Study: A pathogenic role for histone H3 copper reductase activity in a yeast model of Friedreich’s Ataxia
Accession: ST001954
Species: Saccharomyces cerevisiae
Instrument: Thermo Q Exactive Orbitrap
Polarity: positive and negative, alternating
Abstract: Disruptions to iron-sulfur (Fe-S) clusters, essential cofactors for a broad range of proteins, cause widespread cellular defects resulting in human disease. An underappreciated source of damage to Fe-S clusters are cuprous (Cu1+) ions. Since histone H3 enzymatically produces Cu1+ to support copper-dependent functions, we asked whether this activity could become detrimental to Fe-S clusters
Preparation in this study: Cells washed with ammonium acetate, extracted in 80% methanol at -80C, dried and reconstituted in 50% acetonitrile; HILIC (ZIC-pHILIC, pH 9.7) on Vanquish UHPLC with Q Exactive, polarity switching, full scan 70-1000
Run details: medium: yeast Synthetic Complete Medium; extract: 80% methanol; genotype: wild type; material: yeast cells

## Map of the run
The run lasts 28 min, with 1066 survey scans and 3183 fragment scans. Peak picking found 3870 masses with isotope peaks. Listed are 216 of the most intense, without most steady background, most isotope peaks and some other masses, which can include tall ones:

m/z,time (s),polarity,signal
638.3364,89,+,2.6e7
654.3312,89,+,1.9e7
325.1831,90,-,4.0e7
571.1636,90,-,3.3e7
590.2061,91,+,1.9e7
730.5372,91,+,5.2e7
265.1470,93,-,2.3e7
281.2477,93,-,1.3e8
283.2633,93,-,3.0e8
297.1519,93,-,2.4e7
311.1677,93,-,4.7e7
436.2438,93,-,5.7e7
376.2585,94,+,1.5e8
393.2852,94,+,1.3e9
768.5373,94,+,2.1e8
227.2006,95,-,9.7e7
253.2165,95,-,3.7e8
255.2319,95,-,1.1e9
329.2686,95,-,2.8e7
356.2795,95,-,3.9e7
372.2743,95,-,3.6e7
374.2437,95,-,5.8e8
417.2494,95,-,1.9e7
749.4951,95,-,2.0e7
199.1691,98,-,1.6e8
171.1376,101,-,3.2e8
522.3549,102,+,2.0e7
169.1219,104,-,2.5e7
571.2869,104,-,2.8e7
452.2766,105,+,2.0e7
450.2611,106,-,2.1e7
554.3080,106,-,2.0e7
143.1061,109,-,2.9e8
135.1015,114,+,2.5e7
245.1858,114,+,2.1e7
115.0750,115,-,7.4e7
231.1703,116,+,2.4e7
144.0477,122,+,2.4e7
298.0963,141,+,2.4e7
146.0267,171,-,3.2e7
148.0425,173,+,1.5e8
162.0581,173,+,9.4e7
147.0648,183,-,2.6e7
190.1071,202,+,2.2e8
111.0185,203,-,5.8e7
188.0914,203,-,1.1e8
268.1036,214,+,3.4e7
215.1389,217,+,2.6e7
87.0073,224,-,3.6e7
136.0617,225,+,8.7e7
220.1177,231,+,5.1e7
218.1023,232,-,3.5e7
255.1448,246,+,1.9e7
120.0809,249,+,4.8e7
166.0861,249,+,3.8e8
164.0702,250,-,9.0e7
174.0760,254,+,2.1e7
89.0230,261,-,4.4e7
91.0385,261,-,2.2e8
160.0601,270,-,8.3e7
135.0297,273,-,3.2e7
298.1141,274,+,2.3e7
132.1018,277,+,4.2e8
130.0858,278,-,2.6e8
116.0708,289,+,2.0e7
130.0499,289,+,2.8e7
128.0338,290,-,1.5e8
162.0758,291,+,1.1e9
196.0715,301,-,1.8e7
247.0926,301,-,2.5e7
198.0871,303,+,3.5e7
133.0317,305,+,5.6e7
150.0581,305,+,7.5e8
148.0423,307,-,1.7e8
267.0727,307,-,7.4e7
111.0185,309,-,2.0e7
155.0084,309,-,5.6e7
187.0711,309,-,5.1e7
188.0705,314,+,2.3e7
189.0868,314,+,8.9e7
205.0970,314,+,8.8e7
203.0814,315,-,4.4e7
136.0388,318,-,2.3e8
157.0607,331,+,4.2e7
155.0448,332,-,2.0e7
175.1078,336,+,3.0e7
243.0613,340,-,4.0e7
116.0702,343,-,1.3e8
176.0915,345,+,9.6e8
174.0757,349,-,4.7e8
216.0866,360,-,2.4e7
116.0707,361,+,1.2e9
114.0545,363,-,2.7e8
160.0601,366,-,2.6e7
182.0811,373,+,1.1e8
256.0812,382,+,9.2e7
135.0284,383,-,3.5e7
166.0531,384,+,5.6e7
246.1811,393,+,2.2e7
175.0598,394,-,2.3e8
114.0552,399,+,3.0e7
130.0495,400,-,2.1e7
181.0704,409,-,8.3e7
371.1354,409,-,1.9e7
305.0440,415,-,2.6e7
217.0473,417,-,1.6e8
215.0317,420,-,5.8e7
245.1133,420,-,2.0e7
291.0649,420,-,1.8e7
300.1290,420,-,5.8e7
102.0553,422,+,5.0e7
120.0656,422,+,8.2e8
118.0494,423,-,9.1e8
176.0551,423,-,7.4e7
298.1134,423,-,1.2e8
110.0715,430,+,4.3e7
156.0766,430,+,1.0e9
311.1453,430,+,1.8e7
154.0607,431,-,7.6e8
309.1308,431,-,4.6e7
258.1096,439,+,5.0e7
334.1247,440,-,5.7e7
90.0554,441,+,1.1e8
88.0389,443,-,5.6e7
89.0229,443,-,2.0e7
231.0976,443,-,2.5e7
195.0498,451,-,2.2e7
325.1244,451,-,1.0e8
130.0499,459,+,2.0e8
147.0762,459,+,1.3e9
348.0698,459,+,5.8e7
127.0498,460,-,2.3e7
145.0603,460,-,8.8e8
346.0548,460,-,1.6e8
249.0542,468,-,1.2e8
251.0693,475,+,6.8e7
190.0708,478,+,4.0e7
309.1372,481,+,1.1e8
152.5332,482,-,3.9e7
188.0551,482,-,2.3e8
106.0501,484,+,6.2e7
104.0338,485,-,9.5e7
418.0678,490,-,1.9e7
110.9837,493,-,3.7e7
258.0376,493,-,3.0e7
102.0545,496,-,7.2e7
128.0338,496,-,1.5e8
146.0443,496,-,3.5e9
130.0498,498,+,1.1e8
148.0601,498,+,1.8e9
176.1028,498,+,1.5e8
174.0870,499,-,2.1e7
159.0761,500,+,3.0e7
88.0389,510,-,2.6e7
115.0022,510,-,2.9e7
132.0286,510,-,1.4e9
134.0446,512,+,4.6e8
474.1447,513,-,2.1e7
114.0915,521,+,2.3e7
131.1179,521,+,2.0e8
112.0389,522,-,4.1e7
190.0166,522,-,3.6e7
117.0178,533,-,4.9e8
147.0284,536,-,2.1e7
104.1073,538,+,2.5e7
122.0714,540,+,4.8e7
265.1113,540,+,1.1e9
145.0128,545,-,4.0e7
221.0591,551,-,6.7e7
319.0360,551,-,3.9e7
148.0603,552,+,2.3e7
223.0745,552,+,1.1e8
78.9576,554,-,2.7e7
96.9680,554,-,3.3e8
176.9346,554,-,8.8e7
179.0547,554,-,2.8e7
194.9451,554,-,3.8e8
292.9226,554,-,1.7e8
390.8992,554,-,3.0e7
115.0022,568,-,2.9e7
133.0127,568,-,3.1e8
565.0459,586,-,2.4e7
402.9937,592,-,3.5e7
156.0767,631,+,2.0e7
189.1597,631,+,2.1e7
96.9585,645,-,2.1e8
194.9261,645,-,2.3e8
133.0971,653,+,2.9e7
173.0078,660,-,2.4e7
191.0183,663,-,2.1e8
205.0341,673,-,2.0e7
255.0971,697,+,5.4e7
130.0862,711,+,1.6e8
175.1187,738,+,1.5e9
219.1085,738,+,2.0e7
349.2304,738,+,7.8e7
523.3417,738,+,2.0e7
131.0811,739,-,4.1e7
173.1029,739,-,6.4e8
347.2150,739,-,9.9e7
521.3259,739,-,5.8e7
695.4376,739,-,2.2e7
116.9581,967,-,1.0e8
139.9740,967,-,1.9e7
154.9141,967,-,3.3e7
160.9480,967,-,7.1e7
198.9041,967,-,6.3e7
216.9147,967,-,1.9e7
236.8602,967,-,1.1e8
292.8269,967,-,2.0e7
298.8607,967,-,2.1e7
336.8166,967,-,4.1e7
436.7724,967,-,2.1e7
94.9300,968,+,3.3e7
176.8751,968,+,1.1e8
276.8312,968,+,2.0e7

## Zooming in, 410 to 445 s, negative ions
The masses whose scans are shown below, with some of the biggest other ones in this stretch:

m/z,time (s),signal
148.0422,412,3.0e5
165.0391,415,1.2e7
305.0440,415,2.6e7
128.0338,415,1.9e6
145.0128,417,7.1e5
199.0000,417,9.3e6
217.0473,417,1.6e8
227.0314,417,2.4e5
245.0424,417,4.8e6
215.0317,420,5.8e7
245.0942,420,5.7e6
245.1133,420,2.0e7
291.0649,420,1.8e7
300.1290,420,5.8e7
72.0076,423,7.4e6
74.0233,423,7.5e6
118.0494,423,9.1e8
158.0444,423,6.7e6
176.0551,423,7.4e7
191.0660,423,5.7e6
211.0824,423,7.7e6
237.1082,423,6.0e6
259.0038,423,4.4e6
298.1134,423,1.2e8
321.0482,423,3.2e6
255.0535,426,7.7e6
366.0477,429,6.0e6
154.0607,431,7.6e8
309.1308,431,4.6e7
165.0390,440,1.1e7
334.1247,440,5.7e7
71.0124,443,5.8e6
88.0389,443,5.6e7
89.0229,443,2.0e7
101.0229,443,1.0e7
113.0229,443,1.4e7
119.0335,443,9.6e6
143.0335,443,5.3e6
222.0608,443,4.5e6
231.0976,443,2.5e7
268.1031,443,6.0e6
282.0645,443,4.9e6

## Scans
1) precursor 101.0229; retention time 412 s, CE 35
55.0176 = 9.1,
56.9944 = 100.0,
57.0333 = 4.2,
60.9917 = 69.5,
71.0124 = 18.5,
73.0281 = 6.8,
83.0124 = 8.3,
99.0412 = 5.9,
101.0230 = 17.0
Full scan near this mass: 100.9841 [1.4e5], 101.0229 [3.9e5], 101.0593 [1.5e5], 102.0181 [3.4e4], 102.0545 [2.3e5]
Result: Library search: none. Formula: undetermined. Precursor loses CH2O to 71.0124. Fragments with one fitting formula: 55.0176 C3H3O-.

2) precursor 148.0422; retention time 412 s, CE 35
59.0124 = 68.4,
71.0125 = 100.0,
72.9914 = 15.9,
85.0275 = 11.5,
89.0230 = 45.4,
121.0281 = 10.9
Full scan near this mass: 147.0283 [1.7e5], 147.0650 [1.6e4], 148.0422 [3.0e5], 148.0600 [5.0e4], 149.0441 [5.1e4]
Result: Tentative composition C5H10NO2S-.

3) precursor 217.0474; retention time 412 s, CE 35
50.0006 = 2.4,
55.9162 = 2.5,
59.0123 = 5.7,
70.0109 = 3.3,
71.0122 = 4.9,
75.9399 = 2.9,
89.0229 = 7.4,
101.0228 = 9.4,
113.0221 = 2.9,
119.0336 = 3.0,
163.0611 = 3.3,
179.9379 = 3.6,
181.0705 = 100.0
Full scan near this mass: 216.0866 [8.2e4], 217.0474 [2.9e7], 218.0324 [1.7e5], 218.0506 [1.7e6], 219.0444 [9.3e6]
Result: [M+Cl]- of C6H14O6; a weak lead is Mannitol, OCC(O)C(O)C(O)C(O)CO or something close to it. Estimated probability 0.54. Class: Organooxygen compounds.
Fragment ions:
- m/z 181.0705 C6H13O6- loss of HCl

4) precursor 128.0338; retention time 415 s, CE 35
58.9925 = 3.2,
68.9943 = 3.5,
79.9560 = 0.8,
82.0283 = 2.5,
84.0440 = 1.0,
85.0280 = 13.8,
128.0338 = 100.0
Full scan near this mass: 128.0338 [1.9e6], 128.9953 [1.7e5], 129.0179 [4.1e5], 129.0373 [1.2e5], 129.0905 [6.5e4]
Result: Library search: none. Formula: undetermined. Precursor loses HNCO to 85.0280, CH2O2 to 82.0283.

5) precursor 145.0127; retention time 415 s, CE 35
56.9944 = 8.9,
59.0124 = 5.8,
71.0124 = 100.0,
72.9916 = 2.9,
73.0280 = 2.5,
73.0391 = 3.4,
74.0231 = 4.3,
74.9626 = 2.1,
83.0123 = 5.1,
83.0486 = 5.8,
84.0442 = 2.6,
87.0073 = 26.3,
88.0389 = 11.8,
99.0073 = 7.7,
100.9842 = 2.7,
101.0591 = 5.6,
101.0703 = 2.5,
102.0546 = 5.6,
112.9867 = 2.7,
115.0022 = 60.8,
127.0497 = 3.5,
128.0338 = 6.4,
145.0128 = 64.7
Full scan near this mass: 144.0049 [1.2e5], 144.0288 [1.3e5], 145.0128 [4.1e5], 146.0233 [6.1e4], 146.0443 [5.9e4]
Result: Tentative composition C5H5O5-. The call may need more than this one scan.

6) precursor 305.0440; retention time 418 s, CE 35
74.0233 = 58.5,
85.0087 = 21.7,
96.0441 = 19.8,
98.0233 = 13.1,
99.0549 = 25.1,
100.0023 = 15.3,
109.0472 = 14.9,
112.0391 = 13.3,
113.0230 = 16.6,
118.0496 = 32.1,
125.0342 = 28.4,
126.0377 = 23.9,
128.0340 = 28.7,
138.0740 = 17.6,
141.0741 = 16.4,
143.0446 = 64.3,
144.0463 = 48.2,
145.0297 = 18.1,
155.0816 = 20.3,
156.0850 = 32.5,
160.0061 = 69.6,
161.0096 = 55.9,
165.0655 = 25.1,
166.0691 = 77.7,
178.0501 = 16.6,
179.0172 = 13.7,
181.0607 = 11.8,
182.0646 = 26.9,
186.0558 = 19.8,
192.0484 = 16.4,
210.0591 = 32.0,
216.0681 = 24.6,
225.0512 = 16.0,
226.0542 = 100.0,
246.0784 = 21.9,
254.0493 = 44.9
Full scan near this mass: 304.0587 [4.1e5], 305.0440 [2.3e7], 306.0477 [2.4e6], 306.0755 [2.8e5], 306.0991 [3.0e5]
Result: Tentative composition C10H13N2O7S-.

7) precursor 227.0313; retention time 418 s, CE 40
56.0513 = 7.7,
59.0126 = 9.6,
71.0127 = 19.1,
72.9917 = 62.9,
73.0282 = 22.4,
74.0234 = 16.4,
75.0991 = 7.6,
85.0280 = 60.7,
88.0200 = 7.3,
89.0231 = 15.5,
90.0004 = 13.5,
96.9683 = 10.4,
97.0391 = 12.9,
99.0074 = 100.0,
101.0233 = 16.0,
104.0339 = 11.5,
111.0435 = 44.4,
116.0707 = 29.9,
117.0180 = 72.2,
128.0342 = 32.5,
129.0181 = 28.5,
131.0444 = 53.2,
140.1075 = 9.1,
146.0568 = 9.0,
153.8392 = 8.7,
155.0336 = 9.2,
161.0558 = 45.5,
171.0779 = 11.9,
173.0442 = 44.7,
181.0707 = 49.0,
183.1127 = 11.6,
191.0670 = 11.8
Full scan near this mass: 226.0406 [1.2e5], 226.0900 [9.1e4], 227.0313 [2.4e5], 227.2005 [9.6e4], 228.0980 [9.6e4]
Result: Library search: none. Formula: undetermined. Fragments with one fitting formula: 89.0231 C3H5O3-, 74.0234 C2H4NO2-, 73.0282 C3H5O2-, 71.0127 C3H3O2-, 59.0126 C2H3O2-.

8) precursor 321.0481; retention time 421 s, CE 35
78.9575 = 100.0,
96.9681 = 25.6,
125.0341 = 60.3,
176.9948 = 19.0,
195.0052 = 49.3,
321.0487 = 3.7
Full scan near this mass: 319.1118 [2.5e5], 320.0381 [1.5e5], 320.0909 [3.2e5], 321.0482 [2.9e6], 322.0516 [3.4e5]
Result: Composition C10H14N2O8P-; not identified further.

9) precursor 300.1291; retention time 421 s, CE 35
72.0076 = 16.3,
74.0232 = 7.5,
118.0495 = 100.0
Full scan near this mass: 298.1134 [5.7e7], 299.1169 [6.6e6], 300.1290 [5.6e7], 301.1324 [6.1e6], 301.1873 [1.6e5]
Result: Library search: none. Formula: undetermined.

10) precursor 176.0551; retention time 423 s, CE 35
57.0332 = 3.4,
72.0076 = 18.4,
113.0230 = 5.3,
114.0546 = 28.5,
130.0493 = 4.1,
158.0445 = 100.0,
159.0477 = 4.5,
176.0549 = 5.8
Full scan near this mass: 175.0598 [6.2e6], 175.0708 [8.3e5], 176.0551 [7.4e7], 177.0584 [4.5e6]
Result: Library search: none. Candidate ion formulas, none certain: C6H10NO5- 0.97. If right, neutral C6H11NO5, [M-H]-. Precursor loses H2O to 158.0445.

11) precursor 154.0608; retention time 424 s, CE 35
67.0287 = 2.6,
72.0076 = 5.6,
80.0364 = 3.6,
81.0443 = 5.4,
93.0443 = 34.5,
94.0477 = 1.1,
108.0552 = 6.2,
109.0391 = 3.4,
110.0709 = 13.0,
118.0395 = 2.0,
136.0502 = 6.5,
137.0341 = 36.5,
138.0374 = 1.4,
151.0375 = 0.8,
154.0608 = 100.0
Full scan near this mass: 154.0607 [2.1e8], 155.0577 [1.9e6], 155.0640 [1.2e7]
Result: Tentative composition C6H8N3O2-. The call may need more than this one scan.

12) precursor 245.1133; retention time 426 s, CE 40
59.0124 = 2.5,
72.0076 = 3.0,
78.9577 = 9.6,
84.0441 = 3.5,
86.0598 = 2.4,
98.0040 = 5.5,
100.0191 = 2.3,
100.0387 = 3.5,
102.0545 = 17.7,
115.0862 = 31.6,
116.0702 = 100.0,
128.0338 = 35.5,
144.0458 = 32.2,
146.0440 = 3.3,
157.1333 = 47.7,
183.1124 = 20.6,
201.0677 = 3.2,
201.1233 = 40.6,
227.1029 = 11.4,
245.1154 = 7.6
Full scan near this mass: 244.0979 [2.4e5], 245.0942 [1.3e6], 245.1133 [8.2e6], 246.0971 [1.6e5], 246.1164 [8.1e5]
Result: Putatively Val-Glu (C10H18N2O5, [M-H]-): CC(C)C(N)C(=O)NC(CCC(=O)O)C(=O)O. (Carboxylic acids and derivatives).
Fragment ions:
- m/z 245.1154 precursor
- m/z 227.1029 C10H15N2O4- loss of H2O
- m/z 201.1233 C9H17N2O3- loss of CO2
- m/z 183.1124 C9H15N2O2- loss of CH2O3
- m/z 157.1333 C8H17N2O- loss of C2O4
- m/z 86.0598 C4H8NO- loss of C6H9NO4

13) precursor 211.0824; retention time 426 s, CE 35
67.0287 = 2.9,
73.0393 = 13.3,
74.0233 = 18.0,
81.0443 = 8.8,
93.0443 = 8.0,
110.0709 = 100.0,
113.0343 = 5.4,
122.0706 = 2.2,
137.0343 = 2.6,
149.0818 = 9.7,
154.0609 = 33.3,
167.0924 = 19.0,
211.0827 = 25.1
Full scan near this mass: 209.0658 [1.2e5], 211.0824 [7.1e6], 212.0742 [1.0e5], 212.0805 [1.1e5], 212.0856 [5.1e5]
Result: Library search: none. Formula: undetermined. Precursor loses CO2 to 167.0924. Fragments with one fitting formula: 113.0343 C4H5N2O2-.

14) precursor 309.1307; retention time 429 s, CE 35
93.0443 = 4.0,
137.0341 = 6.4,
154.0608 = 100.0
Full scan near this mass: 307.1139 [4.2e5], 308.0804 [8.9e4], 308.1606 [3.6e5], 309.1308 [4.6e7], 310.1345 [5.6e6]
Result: Tentative composition C12H17N6O4-. Estimated probability 0.86. Class: Carboxylic acids and derivatives.

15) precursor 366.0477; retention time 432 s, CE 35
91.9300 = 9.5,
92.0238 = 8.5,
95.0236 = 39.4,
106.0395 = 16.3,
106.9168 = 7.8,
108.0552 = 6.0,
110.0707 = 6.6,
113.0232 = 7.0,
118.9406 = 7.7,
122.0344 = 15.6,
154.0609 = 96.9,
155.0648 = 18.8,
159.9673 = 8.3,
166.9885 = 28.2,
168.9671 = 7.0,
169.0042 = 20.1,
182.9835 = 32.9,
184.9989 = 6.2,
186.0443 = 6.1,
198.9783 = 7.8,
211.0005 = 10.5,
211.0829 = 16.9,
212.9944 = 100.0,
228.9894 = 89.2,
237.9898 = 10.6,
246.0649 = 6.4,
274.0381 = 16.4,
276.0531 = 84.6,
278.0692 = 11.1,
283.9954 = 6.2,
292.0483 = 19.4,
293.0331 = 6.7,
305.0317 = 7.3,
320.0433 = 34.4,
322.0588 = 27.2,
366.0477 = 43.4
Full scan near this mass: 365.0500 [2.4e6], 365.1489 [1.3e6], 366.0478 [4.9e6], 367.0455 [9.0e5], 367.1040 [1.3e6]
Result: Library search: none. Formula: undetermined. Precursor loses CO2 to 322.0588, CH2O2 to 320.0433, C2H2O3 to 292.0483.

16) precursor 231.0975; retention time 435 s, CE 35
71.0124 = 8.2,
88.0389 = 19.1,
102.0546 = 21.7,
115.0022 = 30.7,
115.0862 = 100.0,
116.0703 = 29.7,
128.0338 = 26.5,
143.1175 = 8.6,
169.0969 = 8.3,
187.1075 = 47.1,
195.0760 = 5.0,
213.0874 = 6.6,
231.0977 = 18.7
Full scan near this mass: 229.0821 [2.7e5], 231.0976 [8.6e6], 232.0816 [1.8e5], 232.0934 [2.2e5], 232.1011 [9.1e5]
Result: Tentative composition C9H15N2O5-. The call may need more than this one scan.

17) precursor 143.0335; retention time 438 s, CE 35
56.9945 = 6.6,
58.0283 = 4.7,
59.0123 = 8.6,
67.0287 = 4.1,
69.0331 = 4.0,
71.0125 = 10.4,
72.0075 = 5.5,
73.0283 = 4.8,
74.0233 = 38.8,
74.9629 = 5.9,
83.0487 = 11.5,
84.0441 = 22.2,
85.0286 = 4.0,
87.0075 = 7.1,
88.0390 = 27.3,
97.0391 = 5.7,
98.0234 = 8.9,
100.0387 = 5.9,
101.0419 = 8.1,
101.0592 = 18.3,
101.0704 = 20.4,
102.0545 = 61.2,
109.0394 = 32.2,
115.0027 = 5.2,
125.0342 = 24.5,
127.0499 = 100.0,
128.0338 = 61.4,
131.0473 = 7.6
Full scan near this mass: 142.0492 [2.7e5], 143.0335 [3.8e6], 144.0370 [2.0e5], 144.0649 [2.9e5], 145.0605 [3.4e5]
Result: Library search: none. Formula: undetermined. Fragments with one fitting formula: 115.0027 C4H3O4-, 87.0075 C3H3O3-.

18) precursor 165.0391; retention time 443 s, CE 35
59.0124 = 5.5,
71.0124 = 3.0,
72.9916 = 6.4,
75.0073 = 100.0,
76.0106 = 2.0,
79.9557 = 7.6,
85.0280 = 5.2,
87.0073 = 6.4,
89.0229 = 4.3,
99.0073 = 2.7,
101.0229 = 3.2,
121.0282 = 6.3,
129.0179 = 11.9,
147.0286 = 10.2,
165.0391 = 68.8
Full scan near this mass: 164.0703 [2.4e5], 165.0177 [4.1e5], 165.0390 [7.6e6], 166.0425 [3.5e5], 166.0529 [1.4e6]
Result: Tentative composition C5H9O6-. Another ion of the same compound would help confirm this. Some main peaks are unassigned, so the spectrum may be mixed.

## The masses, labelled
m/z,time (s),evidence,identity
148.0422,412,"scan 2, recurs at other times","tentatively C5H10NO2S- (perhaps background, or a peak's tail)"
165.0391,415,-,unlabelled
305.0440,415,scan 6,tentatively C10H13N2O7S-
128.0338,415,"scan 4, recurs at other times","unlabelled (perhaps background, or a peak's tail)"
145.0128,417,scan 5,tentatively C5H5O5-
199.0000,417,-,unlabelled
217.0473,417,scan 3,"tentatively Mannitol or an isomer, C6H14O6 [M+Cl]-"
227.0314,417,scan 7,unlabelled
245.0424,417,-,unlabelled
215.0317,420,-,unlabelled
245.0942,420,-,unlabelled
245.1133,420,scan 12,"putatively Val-Glu, C10H18N2O5 [M-H]-"
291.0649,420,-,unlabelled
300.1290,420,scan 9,unlabelled
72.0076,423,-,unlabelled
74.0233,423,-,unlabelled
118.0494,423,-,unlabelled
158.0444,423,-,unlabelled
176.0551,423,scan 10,unlabelled
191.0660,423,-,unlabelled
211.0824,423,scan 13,unlabelled
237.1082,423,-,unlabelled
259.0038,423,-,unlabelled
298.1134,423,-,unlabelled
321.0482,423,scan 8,probably C10H14N2O8P-
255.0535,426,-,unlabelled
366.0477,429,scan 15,unlabelled
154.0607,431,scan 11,tentatively C6H8N3O2-
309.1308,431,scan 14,tentatively C12H17N6O4-
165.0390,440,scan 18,tentatively C5H9O6- (the spectrum may be mixed)
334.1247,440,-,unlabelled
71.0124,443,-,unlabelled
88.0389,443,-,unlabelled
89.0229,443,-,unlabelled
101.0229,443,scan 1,unlabelled
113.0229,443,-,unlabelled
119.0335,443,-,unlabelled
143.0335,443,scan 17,unlabelled
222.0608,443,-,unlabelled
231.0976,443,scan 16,tentatively C9H15N2O5-
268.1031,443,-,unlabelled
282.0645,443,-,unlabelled